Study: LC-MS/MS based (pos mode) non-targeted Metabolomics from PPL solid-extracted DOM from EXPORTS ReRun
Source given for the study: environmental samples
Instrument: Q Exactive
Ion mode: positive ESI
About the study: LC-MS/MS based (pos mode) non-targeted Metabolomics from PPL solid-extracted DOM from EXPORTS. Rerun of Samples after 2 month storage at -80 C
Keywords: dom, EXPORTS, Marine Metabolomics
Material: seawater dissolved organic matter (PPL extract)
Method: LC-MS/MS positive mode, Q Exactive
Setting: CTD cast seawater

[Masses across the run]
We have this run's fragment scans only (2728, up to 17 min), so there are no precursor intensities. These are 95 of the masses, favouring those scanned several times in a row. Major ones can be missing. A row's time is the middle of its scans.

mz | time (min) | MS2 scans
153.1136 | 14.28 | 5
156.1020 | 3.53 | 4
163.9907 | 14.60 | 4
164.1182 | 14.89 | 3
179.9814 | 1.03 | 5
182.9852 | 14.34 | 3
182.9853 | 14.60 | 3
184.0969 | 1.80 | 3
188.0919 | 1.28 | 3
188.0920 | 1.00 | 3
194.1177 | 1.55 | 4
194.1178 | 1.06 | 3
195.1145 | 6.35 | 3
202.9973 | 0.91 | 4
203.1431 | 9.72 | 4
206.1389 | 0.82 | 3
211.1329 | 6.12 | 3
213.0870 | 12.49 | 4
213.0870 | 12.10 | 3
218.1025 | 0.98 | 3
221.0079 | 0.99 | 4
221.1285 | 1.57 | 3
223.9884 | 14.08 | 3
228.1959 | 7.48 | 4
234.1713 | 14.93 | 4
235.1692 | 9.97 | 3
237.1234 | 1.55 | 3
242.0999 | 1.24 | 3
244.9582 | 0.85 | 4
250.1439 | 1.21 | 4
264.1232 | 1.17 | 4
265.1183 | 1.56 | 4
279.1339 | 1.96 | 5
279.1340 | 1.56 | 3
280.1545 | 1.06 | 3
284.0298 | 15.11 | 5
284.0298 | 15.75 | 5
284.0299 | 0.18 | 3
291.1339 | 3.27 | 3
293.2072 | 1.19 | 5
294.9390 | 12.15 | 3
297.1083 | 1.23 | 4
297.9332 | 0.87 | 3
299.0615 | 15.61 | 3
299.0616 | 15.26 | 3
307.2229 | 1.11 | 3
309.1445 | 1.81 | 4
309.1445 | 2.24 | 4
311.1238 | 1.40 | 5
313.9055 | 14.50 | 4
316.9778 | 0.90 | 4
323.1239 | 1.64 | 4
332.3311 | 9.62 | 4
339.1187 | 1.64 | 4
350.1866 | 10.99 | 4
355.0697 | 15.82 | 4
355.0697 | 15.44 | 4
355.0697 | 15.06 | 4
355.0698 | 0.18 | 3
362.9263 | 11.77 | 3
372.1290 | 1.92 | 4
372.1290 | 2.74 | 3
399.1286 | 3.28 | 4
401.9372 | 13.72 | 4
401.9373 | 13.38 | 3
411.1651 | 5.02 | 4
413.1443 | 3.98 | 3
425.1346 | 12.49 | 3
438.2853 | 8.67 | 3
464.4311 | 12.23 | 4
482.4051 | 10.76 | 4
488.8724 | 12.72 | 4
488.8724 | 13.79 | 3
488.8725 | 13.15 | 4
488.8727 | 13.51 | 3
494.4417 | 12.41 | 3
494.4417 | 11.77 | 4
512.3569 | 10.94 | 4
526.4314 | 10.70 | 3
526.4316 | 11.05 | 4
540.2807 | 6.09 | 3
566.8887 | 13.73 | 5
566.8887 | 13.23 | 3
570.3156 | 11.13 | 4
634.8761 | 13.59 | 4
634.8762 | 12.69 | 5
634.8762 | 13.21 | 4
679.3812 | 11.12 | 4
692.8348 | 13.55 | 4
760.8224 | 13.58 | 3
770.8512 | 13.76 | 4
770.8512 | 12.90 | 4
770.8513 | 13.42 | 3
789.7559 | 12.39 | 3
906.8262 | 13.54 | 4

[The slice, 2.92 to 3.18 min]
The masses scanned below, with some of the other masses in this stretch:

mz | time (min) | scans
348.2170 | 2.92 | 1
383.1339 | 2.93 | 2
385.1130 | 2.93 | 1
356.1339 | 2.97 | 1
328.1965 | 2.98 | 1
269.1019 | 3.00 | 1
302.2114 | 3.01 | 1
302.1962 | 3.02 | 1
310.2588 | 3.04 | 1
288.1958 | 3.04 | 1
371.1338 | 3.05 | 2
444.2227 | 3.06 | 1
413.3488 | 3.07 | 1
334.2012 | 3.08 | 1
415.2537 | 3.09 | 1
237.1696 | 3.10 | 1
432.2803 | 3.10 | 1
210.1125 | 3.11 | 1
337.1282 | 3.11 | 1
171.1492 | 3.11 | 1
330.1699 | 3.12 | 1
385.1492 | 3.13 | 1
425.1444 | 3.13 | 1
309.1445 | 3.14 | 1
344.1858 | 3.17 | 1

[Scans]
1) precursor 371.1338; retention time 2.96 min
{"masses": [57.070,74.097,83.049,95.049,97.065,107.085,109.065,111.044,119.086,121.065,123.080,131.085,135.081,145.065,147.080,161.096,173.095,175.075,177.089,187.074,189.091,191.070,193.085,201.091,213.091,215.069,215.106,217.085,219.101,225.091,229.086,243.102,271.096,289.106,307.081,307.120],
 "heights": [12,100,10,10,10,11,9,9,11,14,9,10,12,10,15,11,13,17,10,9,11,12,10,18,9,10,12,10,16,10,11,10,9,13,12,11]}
Best ion formula, uncertain: C17H23O9+.

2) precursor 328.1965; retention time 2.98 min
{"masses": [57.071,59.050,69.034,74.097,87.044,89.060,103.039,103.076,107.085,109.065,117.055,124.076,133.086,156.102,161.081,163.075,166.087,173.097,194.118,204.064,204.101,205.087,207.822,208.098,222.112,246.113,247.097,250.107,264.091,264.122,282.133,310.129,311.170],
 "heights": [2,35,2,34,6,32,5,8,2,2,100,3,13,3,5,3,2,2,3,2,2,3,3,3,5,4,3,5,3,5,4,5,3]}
Ion formula C13H30NO8+; adduct and structure open. Class: Carboxylic acids and derivatives.
Fragment ions:
- m/z 59.050 C3H7O+
- m/z 87.044 C4H7O2+
- m/z 89.060 C4H9O2+
- m/z 103.039 C4H7O3+
- m/z 103.076 C5H11O2+
- m/z 117.055 C5H9O3+
- m/z 133.086 C6H13O3+
- m/z 161.081 C7H13O4+

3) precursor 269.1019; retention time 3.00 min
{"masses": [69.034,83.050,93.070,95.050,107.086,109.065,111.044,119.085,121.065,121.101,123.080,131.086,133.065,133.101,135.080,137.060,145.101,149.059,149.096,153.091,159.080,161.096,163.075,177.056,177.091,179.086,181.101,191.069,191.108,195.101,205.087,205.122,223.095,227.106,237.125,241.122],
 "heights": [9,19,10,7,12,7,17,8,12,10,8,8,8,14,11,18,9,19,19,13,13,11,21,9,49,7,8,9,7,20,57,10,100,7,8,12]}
Likely formula C13H16O6 ([M+H]+, ion C13H17O6+).
Fragment ions:
- m/z 69.034 C4H5O+
- m/z 83.050 C5H7O+
- m/z 93.070 C7H9+
- m/z 95.050 C6H7O+
- m/z 107.086 C8H11+
- m/z 109.065 C7H9O+
- m/z 111.044 C6H7O2+
- m/z 119.085 C9H11+
- m/z 121.065 C8H9O+
- m/z 121.101 C9H13+
- m/z 123.080 C8H11O+
- m/z 131.086 C10H11+
- m/z 133.065 C9H9O+
- m/z 133.101 C10H13+
- m/z 135.080 C9H11O+
- m/z 137.060 C8H9O2+
- m/z 149.096 C10H13O+
- m/z 153.091 C9H13O2+
- m/z 159.080 C11H11O+
- m/z 163.075 C10H11O2+
- m/z 177.056 C10H9O3+ (C3H8O3 lost)
- m/z 177.091 C11H13O2+ (C2H4O4 lost)
- m/z 191.108 C12H15O2+ (CH2O4 lost)
- m/z 195.101 C11H15O3+ (C2H2O3 lost)
- m/z 205.087 C12H13O3+ (CH2O2 + H2O lost)

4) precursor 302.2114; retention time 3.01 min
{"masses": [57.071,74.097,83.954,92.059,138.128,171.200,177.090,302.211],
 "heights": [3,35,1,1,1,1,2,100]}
Ion formula C19H28NO2+; adduct and structure open.
Fragment ions:
- m/z 57.071 C4H9+
- m/z 74.097 C4H12N+
- m/z 302.211 precursor

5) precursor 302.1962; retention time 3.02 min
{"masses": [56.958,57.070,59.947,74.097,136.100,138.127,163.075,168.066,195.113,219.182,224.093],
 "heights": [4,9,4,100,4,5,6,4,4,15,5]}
Ion formula C15H28NO5+; adduct and structure open. This scan alone may not settle the call.
Fragment ions:
- m/z 57.070 C4H9+
- m/z 74.097 C4H12N+
- m/z 138.127 C9H16N+

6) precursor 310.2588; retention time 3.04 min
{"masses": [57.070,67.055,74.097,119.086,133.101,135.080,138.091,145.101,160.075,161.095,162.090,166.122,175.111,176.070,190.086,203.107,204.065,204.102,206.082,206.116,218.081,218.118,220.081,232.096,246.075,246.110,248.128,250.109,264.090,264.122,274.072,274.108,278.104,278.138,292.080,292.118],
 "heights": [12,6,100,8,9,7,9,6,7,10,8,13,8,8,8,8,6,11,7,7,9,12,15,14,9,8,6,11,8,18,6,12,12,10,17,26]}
By mass alone: 74.097 C4H12N+, 67.055 C5H7+, 57.070 C4H9+.

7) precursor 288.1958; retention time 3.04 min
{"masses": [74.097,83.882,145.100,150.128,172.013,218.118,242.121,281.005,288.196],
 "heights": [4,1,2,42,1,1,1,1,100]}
Ion formula C18H26NO2+; adduct and structure open.
Fragment ions:
- m/z 74.097 C4H12N+
- m/z 150.128 C10H16N+
- m/z 288.196 precursor

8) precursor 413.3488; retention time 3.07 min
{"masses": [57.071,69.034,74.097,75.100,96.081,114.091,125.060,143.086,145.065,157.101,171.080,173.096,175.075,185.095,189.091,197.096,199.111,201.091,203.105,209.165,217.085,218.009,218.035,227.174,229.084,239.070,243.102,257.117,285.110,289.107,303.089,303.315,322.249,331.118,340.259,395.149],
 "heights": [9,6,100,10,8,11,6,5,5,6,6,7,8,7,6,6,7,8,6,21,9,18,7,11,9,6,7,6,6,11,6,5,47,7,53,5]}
By mass alone: 145.065 C10H9O+, 143.086 C11H11+, 125.060 C7H9O2+, 114.091 C6H12NO+, 96.081 C6H10N+, 74.097 C4H12N+, 69.034 C4H5O+.

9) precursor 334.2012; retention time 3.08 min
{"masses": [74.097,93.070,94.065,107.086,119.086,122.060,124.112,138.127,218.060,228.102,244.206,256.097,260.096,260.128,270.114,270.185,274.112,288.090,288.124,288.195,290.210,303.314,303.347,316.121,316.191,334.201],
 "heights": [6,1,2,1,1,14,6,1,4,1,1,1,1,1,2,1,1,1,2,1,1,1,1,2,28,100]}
Likely formula C19H27NO4 ([M+H]+, ion C19H28NO4+).
Fragment ions:
- m/z 74.097 C4H12N+
- m/z 94.065 C6H8N+
- m/z 122.060 C7H8NO+
- m/z 124.112 C8H14N+
- m/z 244.206 C17H26N+ (C2H2O4 lost)
- m/z 316.191 C19H26NO3+ (H2O lost)
- m/z 334.201 precursor

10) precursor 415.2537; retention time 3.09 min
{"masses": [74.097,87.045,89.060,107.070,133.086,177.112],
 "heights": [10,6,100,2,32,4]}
[M+H]+ of C18H38O10: Nonaethylene glycol, OCCOCCOCCOCCOCCOCCOCCOCCOCCO. Class: Organooxygen compounds.
Fragment ions:
- m/z 87.045 C4H7O2+
- m/z 89.060 C4H9O2+ (*CCOCCO)
- m/z 133.086 C6H13O3+ (*CCOCCOCCO)
Possible structures for C18H38O10 [M+H]+ (probability):
- Nonaethylene glycol, OCCOCCOCCOCCOCCOCCOCCOCCOCCO, p=0.92
- something else, p=0.08

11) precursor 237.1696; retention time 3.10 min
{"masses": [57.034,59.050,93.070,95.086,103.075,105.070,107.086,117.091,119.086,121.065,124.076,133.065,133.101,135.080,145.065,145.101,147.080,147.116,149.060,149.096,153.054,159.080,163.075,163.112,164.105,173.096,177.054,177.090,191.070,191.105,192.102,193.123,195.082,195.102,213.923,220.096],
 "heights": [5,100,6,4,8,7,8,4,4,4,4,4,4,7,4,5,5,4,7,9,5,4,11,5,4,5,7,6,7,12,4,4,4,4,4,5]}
Likely formula C11H24O5 ([M+H]+, ion C11H25O5+). Class: Organooxygen compounds.
Fragment ions:
- m/z 57.034 C3H5O+
- m/z 59.050 C3H7O+
- m/z 93.070 C7H9+
- m/z 103.075 C5H11O2+
- m/z 105.070 C8H9+
- m/z 107.086 C8H11+
- m/z 117.091 C6H13O2+
- m/z 135.080 C9H11O+
- m/z 149.096 C10H13O+

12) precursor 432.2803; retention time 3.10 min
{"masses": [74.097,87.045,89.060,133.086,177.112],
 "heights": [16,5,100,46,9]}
Elutes with scan 10, and the two masses fit one molecule, C18H38O10, as [M+H]+ there and [M+NH4]+ here. [M+NH4]+ of C18H38O10, probably Nonaethylene glycol, OCCOCCOCCOCCOCCOCCOCCOCCOCCO. Class: Organooxygen compounds.
Fragment ions:
- m/z 87.045 C4H7O2+
- m/z 89.060 C4H9O2+ (*CCOCCO)
- m/z 133.086 C6H13O3+ (*CCOCCOCCO)
- m/z 177.112 C8H17O4+ (*CCOCCOCCOCCO)
Possible structures for C18H38O10 [M+NH4]+ (probability):
- Nonaethylene glycol, OCCOCCOCCOCCOCCOCCOCCOCCOCCO, p=0.87
- something else, p=0.13

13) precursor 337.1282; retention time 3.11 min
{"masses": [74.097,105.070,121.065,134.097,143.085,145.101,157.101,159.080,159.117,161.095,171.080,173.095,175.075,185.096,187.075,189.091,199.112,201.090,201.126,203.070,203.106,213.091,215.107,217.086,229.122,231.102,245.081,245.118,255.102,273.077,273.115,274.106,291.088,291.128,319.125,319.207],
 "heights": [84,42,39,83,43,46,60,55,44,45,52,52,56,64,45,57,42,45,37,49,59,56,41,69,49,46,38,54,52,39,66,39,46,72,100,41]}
Likely formula C17H20O7 ([M+H]+, ion C17H21O7+).
Fragment ions:
- m/z 105.070 C8H9+
- m/z 121.065 C8H9O+
- m/z 143.085 C11H11+
- m/z 145.101 C11H13+
- m/z 157.101 C12H13+
- m/z 159.080 C11H11O+
- m/z 159.117 C12H15+
- m/z 175.075 C11H11O2+
- m/z 185.096 C13H13O+
- m/z 187.075 C12H11O2+
- m/z 189.091 C12H13O2+
- m/z 199.112 C14H15O+
- m/z 203.070 C12H11O3+
- m/z 203.106 C13H15O2+
- m/z 213.091 C14H13O2+
- m/z 215.107 C14H15O2+
- m/z 217.086 C13H13O3+
- m/z 231.102 C14H15O3+
- m/z 245.081 C14H13O4+ (C3H8O3 lost)
- m/z 245.118 C15H17O3+ (C2H4O4 lost)
- m/z 255.102 C16H15O3+
- m/z 273.077 C15H13O5+
- m/z 274.106 C12H18O7+•
- m/z 291.088 C15H15O6+ (C2H6O lost)

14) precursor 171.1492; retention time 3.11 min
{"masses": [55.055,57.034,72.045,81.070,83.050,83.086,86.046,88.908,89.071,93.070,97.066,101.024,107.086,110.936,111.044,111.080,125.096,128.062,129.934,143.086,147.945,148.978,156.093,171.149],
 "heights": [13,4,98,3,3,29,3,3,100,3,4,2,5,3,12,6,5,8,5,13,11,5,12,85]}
[M+H]+ of C9H18N2O; best candidate, uncertain: 3-Cyclohexyl-1,1-dimethylurea, CN(C)C(=O)NC1CCCCC1.
Fragment ions:
- m/z 55.055 C4H7+
- m/z 72.045 C3H6NO+ (C6H13N lost)
- m/z 83.086 C6H11+ (C3H8N2O lost)
- m/z 89.071 C3H9N2O+ (C6H10 lost)
- m/z 97.066 C6H9O+ (C3H10N2 lost)
- m/z 107.086 C8H11+
- m/z 111.080 C7H11O+ (C2H8N2 lost)
- m/z 125.096 C8H13O+ (CH6N2 lost)
- m/z 171.149 precursor
Possible structures for C9H18N2O [M+H]+ (probability):
- 3-Cyclohexyl-1,1-dimethylurea, CN(C)C(=O)NC1CCCCC1, p=0.53
- something else, p=0.47

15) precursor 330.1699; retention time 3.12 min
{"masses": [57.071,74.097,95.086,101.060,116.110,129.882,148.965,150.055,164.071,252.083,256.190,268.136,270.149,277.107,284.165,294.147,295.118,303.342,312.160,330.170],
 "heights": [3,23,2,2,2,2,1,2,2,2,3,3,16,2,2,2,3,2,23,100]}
Ion formula C19H24NO4+; adduct and structure open.
Fragment ions:
- m/z 57.071 C4H9+
- m/z 74.097 C4H12N+
- m/z 95.086 C7H11+
- m/z 101.060 C5H9O2+
- m/z 150.055 C8H8NO2+
- m/z 164.071 C9H10NO2+
- m/z 270.149 C17H20NO2+ (C2H4O2 lost)
- m/z 284.165 C18H22NO2+ (CH2O2 lost)
- m/z 312.160 C19H22NO3+ (H2O lost)
- m/z 330.170 precursor

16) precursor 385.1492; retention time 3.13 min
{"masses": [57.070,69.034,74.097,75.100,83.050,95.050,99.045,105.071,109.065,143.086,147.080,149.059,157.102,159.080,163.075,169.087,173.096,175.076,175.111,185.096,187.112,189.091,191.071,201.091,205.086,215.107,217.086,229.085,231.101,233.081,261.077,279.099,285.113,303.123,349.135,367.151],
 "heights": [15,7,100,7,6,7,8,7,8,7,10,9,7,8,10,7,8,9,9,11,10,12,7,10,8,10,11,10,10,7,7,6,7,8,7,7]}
Likely formula C18H24O9 ([M+H]+, ion C18H25O9+). Much of the strong signal is not assigned to this ion.

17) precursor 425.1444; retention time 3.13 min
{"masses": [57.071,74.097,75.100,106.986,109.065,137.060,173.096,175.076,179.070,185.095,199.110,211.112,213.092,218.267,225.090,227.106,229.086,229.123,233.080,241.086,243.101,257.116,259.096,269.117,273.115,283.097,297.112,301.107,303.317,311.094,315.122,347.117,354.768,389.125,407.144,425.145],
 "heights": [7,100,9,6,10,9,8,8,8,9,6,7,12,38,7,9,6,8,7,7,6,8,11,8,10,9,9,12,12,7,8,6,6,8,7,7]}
Best ion formula, uncertain: C20H25O10+. This scan alone may not settle the call. Much of the strong signal is not assigned to this ion.

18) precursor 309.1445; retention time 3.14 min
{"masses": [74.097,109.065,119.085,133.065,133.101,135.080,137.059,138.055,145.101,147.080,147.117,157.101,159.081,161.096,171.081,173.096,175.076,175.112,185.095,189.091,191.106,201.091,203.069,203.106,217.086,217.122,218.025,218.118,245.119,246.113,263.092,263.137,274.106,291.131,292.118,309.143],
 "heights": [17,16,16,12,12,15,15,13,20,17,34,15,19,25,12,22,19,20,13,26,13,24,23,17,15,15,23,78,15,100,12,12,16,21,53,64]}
Losses from the precursor: NH3 to 292.118. By mass alone: 171.081 C12H11O+, 159.081 C11H11O+, 157.101 C12H13+, 147.117 C11H15+, 133.065 C9H9O+, 109.065 C7H9O+, 74.097 C4H12N+.

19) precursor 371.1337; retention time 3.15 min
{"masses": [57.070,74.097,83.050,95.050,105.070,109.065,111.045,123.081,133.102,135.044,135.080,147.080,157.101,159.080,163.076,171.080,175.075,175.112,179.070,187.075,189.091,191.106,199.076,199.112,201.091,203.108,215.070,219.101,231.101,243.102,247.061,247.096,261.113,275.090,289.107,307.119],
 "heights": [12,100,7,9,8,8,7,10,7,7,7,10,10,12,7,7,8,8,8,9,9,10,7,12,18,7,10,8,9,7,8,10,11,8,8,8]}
Best ion formula, uncertain: C17H23O9+.

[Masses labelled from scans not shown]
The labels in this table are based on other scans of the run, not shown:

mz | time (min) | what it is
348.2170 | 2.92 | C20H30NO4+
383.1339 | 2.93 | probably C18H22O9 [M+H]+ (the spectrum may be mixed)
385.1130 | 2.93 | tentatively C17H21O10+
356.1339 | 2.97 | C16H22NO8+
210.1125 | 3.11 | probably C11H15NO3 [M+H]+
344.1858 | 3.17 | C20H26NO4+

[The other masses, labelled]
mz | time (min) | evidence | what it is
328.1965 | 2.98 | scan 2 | C13H30NO8+
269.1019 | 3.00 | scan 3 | probably C13H16O6 [M+H]+
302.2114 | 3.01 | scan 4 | C19H28NO2+
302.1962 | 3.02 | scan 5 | probably C15H28NO5+
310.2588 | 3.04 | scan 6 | unknown
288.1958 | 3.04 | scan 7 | C18H26NO2+
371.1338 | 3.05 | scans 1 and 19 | tentatively C17H23O9+
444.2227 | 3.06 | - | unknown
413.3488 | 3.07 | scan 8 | unknown
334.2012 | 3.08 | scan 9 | probably C19H27NO4 [M+H]+
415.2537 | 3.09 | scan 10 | Nonaethylene glycol, C18H38O10 [M+H]+, usually a lab contaminant
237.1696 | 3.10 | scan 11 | probably C11H24O5 [M+H]+
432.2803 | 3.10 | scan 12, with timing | probably [M+NH4]+ of the molecule that gives 415.2537 (Nonaethylene glycol), usually a lab contaminant
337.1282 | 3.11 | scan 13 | probably C17H20O7 [M+H]+
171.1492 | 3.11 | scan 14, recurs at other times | tentatively 3-Cyclohexyl-1,1-dimethylurea, C9H18N2O [M+H]+ (perhaps background, or a peak's tail)
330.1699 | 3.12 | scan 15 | C19H24NO4+
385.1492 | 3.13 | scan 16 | probably C18H24O9 [M+H]+ (the spectrum may be mixed)
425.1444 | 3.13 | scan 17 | tentatively C20H25O10+ (the spectrum may be mixed)
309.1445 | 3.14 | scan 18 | unknown

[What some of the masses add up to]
- At 3.09 min, 2 masses probably come from one molecule, Nonaethylene glycol (C18H38O10), usually a lab contaminant: 415.2537 [M+H]+ and 432.2803 [M+NH4]+.